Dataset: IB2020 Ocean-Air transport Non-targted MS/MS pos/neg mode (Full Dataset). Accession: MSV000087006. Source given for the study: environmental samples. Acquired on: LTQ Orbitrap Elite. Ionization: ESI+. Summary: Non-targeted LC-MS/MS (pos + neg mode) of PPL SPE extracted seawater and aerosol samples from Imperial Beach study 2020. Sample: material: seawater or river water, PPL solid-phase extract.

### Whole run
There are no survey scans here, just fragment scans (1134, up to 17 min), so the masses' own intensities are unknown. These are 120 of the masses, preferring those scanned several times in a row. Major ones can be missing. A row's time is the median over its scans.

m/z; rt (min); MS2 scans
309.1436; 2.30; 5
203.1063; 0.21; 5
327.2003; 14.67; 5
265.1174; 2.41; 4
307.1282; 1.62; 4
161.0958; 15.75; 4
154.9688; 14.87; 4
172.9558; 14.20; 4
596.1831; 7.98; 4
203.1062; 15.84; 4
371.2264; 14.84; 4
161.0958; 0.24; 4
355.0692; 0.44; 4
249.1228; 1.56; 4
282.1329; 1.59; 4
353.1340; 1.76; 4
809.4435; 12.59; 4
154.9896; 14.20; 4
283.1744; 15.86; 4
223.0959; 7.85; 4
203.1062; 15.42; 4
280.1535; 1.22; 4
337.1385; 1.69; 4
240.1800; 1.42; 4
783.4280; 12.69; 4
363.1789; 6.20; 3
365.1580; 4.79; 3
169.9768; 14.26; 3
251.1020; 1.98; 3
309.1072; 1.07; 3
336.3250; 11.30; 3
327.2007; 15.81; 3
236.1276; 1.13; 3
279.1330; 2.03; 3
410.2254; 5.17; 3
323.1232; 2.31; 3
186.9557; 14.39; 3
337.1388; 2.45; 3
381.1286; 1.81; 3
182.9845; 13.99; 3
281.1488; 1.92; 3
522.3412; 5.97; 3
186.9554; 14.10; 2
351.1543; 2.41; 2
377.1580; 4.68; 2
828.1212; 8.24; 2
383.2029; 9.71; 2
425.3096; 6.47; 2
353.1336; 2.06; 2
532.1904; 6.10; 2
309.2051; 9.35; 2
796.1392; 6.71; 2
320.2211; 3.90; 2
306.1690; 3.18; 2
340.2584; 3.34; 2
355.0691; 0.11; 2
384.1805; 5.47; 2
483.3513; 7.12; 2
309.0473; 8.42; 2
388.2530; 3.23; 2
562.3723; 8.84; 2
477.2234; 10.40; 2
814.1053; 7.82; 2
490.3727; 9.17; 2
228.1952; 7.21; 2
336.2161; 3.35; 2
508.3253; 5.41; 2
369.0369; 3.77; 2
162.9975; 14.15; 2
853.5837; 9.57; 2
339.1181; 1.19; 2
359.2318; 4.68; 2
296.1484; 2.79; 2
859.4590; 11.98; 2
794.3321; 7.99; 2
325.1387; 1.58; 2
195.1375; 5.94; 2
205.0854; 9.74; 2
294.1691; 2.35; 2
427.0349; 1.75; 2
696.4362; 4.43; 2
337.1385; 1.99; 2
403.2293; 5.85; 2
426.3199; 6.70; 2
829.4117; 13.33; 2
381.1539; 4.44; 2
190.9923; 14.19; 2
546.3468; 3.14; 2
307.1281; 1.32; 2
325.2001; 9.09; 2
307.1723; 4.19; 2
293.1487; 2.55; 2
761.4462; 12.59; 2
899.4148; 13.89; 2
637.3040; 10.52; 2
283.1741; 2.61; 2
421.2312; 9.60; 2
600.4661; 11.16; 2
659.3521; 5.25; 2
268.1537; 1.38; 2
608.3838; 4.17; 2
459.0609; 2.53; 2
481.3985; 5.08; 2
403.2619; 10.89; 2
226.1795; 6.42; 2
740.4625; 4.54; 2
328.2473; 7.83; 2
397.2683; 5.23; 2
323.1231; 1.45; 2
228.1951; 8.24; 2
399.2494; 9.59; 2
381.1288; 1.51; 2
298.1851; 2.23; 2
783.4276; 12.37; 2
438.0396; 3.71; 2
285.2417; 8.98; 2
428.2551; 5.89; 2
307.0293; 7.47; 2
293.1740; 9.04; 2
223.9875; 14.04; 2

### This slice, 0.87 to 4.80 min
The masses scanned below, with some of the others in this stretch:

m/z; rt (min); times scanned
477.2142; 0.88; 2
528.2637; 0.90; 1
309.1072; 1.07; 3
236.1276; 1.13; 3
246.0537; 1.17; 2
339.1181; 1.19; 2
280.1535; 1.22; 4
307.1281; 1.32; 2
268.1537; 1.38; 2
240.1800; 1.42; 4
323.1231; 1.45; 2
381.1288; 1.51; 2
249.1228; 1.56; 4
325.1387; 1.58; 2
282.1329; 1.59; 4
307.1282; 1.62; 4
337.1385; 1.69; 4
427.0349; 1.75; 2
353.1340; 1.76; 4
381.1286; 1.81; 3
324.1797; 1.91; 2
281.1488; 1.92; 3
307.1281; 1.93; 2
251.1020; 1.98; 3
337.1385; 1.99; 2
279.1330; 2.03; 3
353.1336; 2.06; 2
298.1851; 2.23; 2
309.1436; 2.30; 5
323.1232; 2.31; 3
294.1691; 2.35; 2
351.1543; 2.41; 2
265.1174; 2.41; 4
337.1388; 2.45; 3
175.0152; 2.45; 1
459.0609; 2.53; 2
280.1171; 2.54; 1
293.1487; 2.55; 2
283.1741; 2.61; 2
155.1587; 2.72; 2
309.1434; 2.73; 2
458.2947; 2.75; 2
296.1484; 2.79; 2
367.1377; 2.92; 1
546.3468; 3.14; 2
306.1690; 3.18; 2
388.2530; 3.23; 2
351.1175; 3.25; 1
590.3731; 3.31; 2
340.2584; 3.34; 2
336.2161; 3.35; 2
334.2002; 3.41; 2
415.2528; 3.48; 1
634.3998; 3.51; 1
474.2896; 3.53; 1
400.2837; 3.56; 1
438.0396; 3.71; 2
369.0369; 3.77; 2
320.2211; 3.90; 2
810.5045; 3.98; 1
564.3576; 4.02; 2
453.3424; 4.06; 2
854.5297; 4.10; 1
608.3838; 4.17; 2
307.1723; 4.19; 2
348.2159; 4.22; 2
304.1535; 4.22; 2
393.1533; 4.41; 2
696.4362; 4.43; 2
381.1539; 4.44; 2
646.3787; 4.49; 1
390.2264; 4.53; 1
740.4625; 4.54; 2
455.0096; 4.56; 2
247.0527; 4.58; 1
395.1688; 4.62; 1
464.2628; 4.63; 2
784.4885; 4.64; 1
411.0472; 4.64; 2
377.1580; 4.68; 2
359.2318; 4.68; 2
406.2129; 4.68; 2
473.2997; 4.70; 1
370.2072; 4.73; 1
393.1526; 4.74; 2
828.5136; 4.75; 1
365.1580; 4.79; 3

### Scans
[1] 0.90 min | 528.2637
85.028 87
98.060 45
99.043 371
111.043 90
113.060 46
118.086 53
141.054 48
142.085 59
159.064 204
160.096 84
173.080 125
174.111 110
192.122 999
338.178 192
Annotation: Likely formula C22H41NO13 ([M+H]+, ion C22H42NO13+). Class: Organooxygen compounds.

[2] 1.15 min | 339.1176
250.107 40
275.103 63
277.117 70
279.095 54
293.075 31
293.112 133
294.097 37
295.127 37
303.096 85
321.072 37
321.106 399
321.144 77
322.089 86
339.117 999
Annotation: Likely formula C15H18N2O7 ([M+H]+, ion C15H19N2O7+).

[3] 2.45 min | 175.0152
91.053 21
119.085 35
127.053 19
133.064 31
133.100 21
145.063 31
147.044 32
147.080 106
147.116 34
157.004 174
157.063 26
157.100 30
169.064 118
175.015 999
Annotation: Losses from the precursor: H2O to 157.004. Low-mass fragments fit 91.053 C7H7+.

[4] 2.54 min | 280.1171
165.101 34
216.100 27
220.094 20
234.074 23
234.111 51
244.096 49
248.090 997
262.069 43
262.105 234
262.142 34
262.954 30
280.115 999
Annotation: Composition C14H18NO5+; not identified further.

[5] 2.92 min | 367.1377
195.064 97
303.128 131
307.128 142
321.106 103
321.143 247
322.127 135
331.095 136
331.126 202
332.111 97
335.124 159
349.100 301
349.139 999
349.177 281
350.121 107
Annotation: Tentative composition C18H23O8+. The call may need more than this one scan.

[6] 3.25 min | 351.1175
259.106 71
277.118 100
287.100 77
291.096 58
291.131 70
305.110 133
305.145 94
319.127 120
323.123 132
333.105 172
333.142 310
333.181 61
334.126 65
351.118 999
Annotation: Reads as metal adduct ion.

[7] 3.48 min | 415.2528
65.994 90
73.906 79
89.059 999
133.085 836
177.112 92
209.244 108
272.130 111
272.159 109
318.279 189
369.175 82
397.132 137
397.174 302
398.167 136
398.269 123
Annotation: [M+H]+ of C18H38O10, probably Nonaethylene glycol, OCCOCCOCCOCCOCCOCCOCCOCCOCCO.
Ranked candidates for C18H38O10 [M+H]+: Nonaethylene glycol, OCCOCCOCCOCCOCCOCCOCCOCCOCCO (81%); something else (19%)

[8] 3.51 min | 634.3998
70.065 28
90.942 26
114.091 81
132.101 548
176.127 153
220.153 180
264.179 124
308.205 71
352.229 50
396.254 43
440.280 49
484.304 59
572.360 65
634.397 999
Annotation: [M+H]+ of C28H59NO14, probably NCCOCCOCCOCCOCCOCCOCCOCCOCCOCCOCCOCCOCCOCCO.
Ranked candidates for C28H59NO14 [M+H]+: NCCOCCOCCOCCOCCOCCOCCOCCOCCOCCOCCOCCOCCOCCO (72%); something else (28%)

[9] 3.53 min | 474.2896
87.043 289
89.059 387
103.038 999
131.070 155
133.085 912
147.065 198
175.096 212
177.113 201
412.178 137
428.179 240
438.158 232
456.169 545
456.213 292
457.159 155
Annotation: Likely formula C20H40O11 ([M+NH4]+, ion C20H44NO11+). This scan alone may not settle the call.
Ranked candidates for C20H40O11 [M+NH4]+: CCOC(=O)COCCOCCOCCOCCOCCOCCOCCOCCO (in silico) (9%); COC(=O)CCOCCOCCOCCOCCOCCOCCOCCOCCO (3%); something else (88%)

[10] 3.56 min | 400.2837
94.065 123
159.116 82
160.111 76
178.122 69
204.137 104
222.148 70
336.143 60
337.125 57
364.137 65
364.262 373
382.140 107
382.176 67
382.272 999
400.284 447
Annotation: Likely formula C25H37NO3 ([M+H]+, ion C25H38NO3+).

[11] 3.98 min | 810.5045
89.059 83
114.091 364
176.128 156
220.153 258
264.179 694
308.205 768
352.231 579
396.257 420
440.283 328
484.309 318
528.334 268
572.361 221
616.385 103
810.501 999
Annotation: Low-mass fragments fit 114.091 C6H12NO+, 89.059 C4H9O2+.

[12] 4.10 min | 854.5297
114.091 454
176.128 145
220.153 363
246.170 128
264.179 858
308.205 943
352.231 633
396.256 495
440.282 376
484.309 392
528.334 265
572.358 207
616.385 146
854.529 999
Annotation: Low-mass fragments fit 114.091 C6H12NO+.

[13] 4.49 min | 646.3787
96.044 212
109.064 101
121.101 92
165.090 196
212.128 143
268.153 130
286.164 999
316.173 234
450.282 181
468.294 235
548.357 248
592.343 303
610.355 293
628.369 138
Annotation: Losses from the precursor: 2 H2O to 610.355. Tentative composition C32H56NO12+.

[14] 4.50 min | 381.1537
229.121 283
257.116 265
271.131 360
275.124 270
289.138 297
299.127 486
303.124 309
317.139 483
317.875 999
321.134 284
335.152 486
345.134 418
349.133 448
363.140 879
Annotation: No confident match or formula.

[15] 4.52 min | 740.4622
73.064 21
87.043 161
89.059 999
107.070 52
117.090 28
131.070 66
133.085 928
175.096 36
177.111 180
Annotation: [M+NH4]+ of C32H66O17, probably HO-PEG16-OH, OCCOCCOCCOCCOCCOCCOCCOCCOCCOCCOCCOCCOCCOCCOCCOCCO. Class: Organooxygen compounds.
Ranked candidates for C32H66O17 [M+NH4]+: HO-PEG16-OH, OCCOCCOCCOCCOCCOCCOCCOCCOCCOCCOCCOCCOCCOCCOCCOCCO (84%); something else (16%)

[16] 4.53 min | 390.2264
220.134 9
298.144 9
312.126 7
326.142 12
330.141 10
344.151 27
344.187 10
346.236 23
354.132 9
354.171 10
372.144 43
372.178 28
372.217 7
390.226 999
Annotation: Reads as calcium adduct ion (CaC16H36N3O5+).

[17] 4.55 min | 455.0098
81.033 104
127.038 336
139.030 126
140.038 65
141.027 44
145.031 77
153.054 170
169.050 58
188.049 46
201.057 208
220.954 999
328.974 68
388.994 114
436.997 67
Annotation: Low-mass fragments fit 169.050 C9H5N4+, 153.054 C8H9O3+, 127.038 C6H7O3+, 81.033 C5H5O+.

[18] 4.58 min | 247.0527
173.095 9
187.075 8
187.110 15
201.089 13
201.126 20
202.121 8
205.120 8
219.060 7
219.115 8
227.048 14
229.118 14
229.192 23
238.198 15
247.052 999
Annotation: Unknown.

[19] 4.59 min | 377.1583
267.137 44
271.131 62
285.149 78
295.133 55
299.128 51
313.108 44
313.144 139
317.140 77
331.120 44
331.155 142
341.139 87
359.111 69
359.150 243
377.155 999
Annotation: Composition C20H25O7+; not identified further. This scan alone may not settle the call.

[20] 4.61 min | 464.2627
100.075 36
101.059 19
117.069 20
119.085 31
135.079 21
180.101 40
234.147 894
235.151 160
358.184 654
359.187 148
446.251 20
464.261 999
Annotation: Tentative composition C25H38NO7+.

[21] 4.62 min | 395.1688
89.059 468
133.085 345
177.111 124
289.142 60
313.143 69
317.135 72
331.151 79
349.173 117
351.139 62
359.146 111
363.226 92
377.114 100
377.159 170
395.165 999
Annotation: Losses from the precursor: 2 H2O to 359.146, CH2O2 + H2O to 331.151. Low-mass fragments fit 133.085 C6H13O3+, 89.059 C4H9O2+.

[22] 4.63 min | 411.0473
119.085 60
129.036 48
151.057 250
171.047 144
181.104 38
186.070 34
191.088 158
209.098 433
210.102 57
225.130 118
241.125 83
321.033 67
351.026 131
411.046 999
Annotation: Losses from the precursor: C2H4O2 to 351.026. Low-mass fragments fit 119.085 C9H11+. Tentative formulas, best first: C16H20BrN4O2S+, score 0.43.

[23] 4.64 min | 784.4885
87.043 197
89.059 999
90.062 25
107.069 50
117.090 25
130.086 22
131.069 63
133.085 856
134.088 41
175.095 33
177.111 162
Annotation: [M+NH4]+ of C34H70O18, probably HO-PEG17-OH, OCCOCCOCCOCCOCCOCCOCCOCCOCCOCCOCCOCCOCCOCCOCCOCCOCCO. Class: Organooxygen compounds.
Ranked candidates for C34H70O18 [M+NH4]+: HO-PEG17-OH, OCCOCCOCCOCCOCCOCCOCCOCCOCCOCCOCCOCCOCCOCCOCCOCCOCCO (87%); something else (13%)

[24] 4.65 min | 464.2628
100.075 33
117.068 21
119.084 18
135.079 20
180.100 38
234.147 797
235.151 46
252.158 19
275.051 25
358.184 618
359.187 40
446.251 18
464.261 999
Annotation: Tentative composition C25H38NO7+.

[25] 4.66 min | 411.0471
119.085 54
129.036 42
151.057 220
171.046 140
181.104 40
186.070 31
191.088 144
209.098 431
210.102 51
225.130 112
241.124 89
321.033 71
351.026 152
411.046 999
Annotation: Losses from the precursor: C2H4O2 to 351.026. Low-mass fragments fit 119.085 C9H11+. Tentative formulas, best first: C16H20BrN4O2S+, score 0.70. If right, neutral C16H19BrN4O2S, [M+H]+.

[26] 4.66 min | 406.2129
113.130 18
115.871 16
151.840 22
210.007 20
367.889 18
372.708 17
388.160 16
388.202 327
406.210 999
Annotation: Losses from the precursor: H2O to 388.202. Tentatively halichlorine, CC1C=CC(O)C=C(Cl)CCOC(=O)C2=CCC3CCCC4(CCCC14)N3C2 (C23H32ClNO3, [M+H]+).
Ranked candidates for C23H32ClNO3 [M+H]+: halichlorine, CC1C=CC(O)C=C(Cl)CCOC(=O)C2=CCC3CCCC4(CCCC14)N3C2 (65%); something else (35%)

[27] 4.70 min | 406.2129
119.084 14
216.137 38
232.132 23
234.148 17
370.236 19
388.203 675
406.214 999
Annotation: Tentative formulas, best first: C23H33ClNO3+, score 0.41.

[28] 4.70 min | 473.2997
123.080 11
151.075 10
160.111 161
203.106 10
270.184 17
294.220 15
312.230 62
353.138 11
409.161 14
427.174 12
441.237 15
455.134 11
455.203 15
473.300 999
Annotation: Tentative composition C27H41N2O5+. This scan alone may not settle the call.
Ranked candidates for C27H40N2O5 [M+H]+: CC(=O)C1CCC2C3CCC4=CC(=NOCC(=O)NCCCC(=O)O)CCC4(C)C3CCC12C (in silico) (7%); COC(=O)C(C)NC(=O)CON=C1C=C2CCC3C(CCC4(C)C(C(C)=O)CCC34)C2(C)CC1 (in silico) (3%); CC(=O)C1CCC2C3CCC4=CC(=NOC(=O)C(NC(=O)O)C(C)C)CCC4(C)C3CCC12C (3%); something else (87%)

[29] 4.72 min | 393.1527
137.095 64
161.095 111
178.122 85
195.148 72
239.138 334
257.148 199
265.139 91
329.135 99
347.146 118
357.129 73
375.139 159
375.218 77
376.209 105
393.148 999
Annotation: Losses from the precursor: CH2O2 to 347.146, CH2O2 + H2O to 329.135. Low-mass fragments fit 137.095 C9H13O+. Tentative formulas, best first: C14H26N4O7P+, score 0.09.

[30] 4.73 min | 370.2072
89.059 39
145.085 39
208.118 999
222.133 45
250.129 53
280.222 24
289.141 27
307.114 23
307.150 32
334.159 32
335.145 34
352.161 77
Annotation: Unknown.

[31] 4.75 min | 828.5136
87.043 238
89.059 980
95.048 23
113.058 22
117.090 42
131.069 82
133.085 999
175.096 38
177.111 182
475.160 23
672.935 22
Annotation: [M+NH4]+ of C36H74O19, probably OCCOCCOCCOCCOCCOCCOCCOCCOCCOCCOCCOCCOCCOCCOCCOCCOCCOCCO. Class: Organooxygen compounds.
Ranked candidates for C36H74O19 [M+NH4]+: OCCOCCOCCOCCOCCOCCOCCOCCOCCOCCOCCOCCOCCOCCOCCOCCOCCOCCO (70%); something else (30%)

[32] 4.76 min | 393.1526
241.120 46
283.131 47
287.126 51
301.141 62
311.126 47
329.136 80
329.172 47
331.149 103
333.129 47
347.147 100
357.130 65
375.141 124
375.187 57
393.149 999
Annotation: Losses from the precursor: H2O to 375.141, 2 H2O to 357.130, CH2O2 + H2O to 329.136.

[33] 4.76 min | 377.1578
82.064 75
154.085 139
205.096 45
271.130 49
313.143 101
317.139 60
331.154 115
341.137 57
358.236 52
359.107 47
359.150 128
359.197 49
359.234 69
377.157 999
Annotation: Losses from the precursor: 2 H2O to 341.137. Composition C20H25O7+; not identified further.

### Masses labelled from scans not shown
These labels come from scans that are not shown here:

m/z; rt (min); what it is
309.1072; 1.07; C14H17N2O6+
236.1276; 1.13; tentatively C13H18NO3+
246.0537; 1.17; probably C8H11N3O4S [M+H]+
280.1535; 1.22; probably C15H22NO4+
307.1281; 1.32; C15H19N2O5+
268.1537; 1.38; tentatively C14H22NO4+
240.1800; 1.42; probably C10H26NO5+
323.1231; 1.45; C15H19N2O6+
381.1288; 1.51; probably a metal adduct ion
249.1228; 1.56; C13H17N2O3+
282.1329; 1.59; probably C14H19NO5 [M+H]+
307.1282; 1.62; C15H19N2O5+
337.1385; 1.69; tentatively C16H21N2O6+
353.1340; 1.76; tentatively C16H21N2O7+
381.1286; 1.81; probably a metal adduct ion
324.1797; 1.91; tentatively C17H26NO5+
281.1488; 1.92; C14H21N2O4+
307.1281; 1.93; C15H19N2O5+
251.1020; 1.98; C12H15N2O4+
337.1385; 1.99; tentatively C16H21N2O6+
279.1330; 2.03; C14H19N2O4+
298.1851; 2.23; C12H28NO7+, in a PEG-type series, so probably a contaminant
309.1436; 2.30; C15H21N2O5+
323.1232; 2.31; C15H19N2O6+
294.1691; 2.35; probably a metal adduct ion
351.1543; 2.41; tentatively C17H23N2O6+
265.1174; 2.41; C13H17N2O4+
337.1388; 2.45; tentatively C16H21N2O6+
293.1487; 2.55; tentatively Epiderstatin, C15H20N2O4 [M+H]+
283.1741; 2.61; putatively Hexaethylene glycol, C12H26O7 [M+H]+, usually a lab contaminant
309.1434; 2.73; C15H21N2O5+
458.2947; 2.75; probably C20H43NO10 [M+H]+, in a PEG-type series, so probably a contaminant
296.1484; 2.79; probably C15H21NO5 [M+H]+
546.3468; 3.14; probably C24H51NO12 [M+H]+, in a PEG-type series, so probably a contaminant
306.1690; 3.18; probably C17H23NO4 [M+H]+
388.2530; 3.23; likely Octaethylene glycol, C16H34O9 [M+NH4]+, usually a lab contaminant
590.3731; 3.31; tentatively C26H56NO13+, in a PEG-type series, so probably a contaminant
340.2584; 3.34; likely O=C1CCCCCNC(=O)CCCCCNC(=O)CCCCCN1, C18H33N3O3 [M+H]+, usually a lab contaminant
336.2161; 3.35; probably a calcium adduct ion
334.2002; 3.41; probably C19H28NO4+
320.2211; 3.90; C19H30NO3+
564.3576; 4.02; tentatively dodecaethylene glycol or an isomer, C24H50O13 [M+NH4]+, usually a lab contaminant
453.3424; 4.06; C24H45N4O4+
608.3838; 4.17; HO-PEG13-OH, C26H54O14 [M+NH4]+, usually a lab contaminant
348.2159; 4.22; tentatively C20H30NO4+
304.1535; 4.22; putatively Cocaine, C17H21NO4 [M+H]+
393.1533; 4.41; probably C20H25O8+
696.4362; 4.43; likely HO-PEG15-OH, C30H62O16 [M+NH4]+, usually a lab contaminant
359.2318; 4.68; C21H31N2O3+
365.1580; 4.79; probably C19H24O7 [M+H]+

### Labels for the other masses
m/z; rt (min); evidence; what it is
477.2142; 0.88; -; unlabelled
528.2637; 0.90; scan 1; probably C22H41NO13 [M+H]+
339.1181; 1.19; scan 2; probably C15H18N2O7 [M+H]+
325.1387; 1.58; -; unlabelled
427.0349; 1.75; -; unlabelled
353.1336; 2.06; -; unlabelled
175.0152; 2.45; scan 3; unlabelled
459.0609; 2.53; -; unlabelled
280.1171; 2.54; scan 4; C14H18NO5+
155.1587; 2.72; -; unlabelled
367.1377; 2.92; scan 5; tentatively C18H23O8+
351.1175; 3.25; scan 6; probably a metal adduct ion
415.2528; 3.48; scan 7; likely Nonaethylene glycol, C18H38O10 [M+H]+, usually a lab contaminant
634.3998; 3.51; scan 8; likely NCCOCCOCCOCCOCCOCCOCCOCCOCCOCCOCCOCCOCCOCCO, C28H59NO14 [M+H]+, usually a lab contaminant
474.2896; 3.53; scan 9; probably C20H40O11 [M+NH4]+, in a PEG-type series, so probably a contaminant
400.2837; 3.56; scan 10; probably C25H37NO3 [M+H]+
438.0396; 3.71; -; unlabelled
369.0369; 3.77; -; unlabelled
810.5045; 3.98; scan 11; unlabelled
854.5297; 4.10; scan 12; unlabelled
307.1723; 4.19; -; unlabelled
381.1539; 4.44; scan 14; unlabelled
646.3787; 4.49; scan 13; tentatively C32H56NO12+
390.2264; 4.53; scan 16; probably a calcium adduct ion
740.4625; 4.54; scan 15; likely HO-PEG16-OH, C32H66O17 [M+NH4]+, usually a lab contaminant
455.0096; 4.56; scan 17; unlabelled
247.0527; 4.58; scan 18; unlabelled
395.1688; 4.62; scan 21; unlabelled
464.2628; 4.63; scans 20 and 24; tentatively C25H38NO7+
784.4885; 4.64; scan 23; likely HO-PEG17-OH, C34H70O18 [M+NH4]+, usually a lab contaminant
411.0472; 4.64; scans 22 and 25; unlabelled
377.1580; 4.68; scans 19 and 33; probably C20H25O7+
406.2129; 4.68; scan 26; tentatively halichlorine, C23H32ClNO3 [M+H]+
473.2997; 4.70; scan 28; tentatively C27H41N2O5+
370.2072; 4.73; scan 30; unlabelled
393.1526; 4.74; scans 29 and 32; unlabelled
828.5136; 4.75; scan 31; likely OCCOCCOCCOCCOCCOCCOCCOCCOCCOCCOCCOCCOCCOCCOCCOCCOCCOCCO, C36H74O19 [M+NH4]+, usually a lab contaminant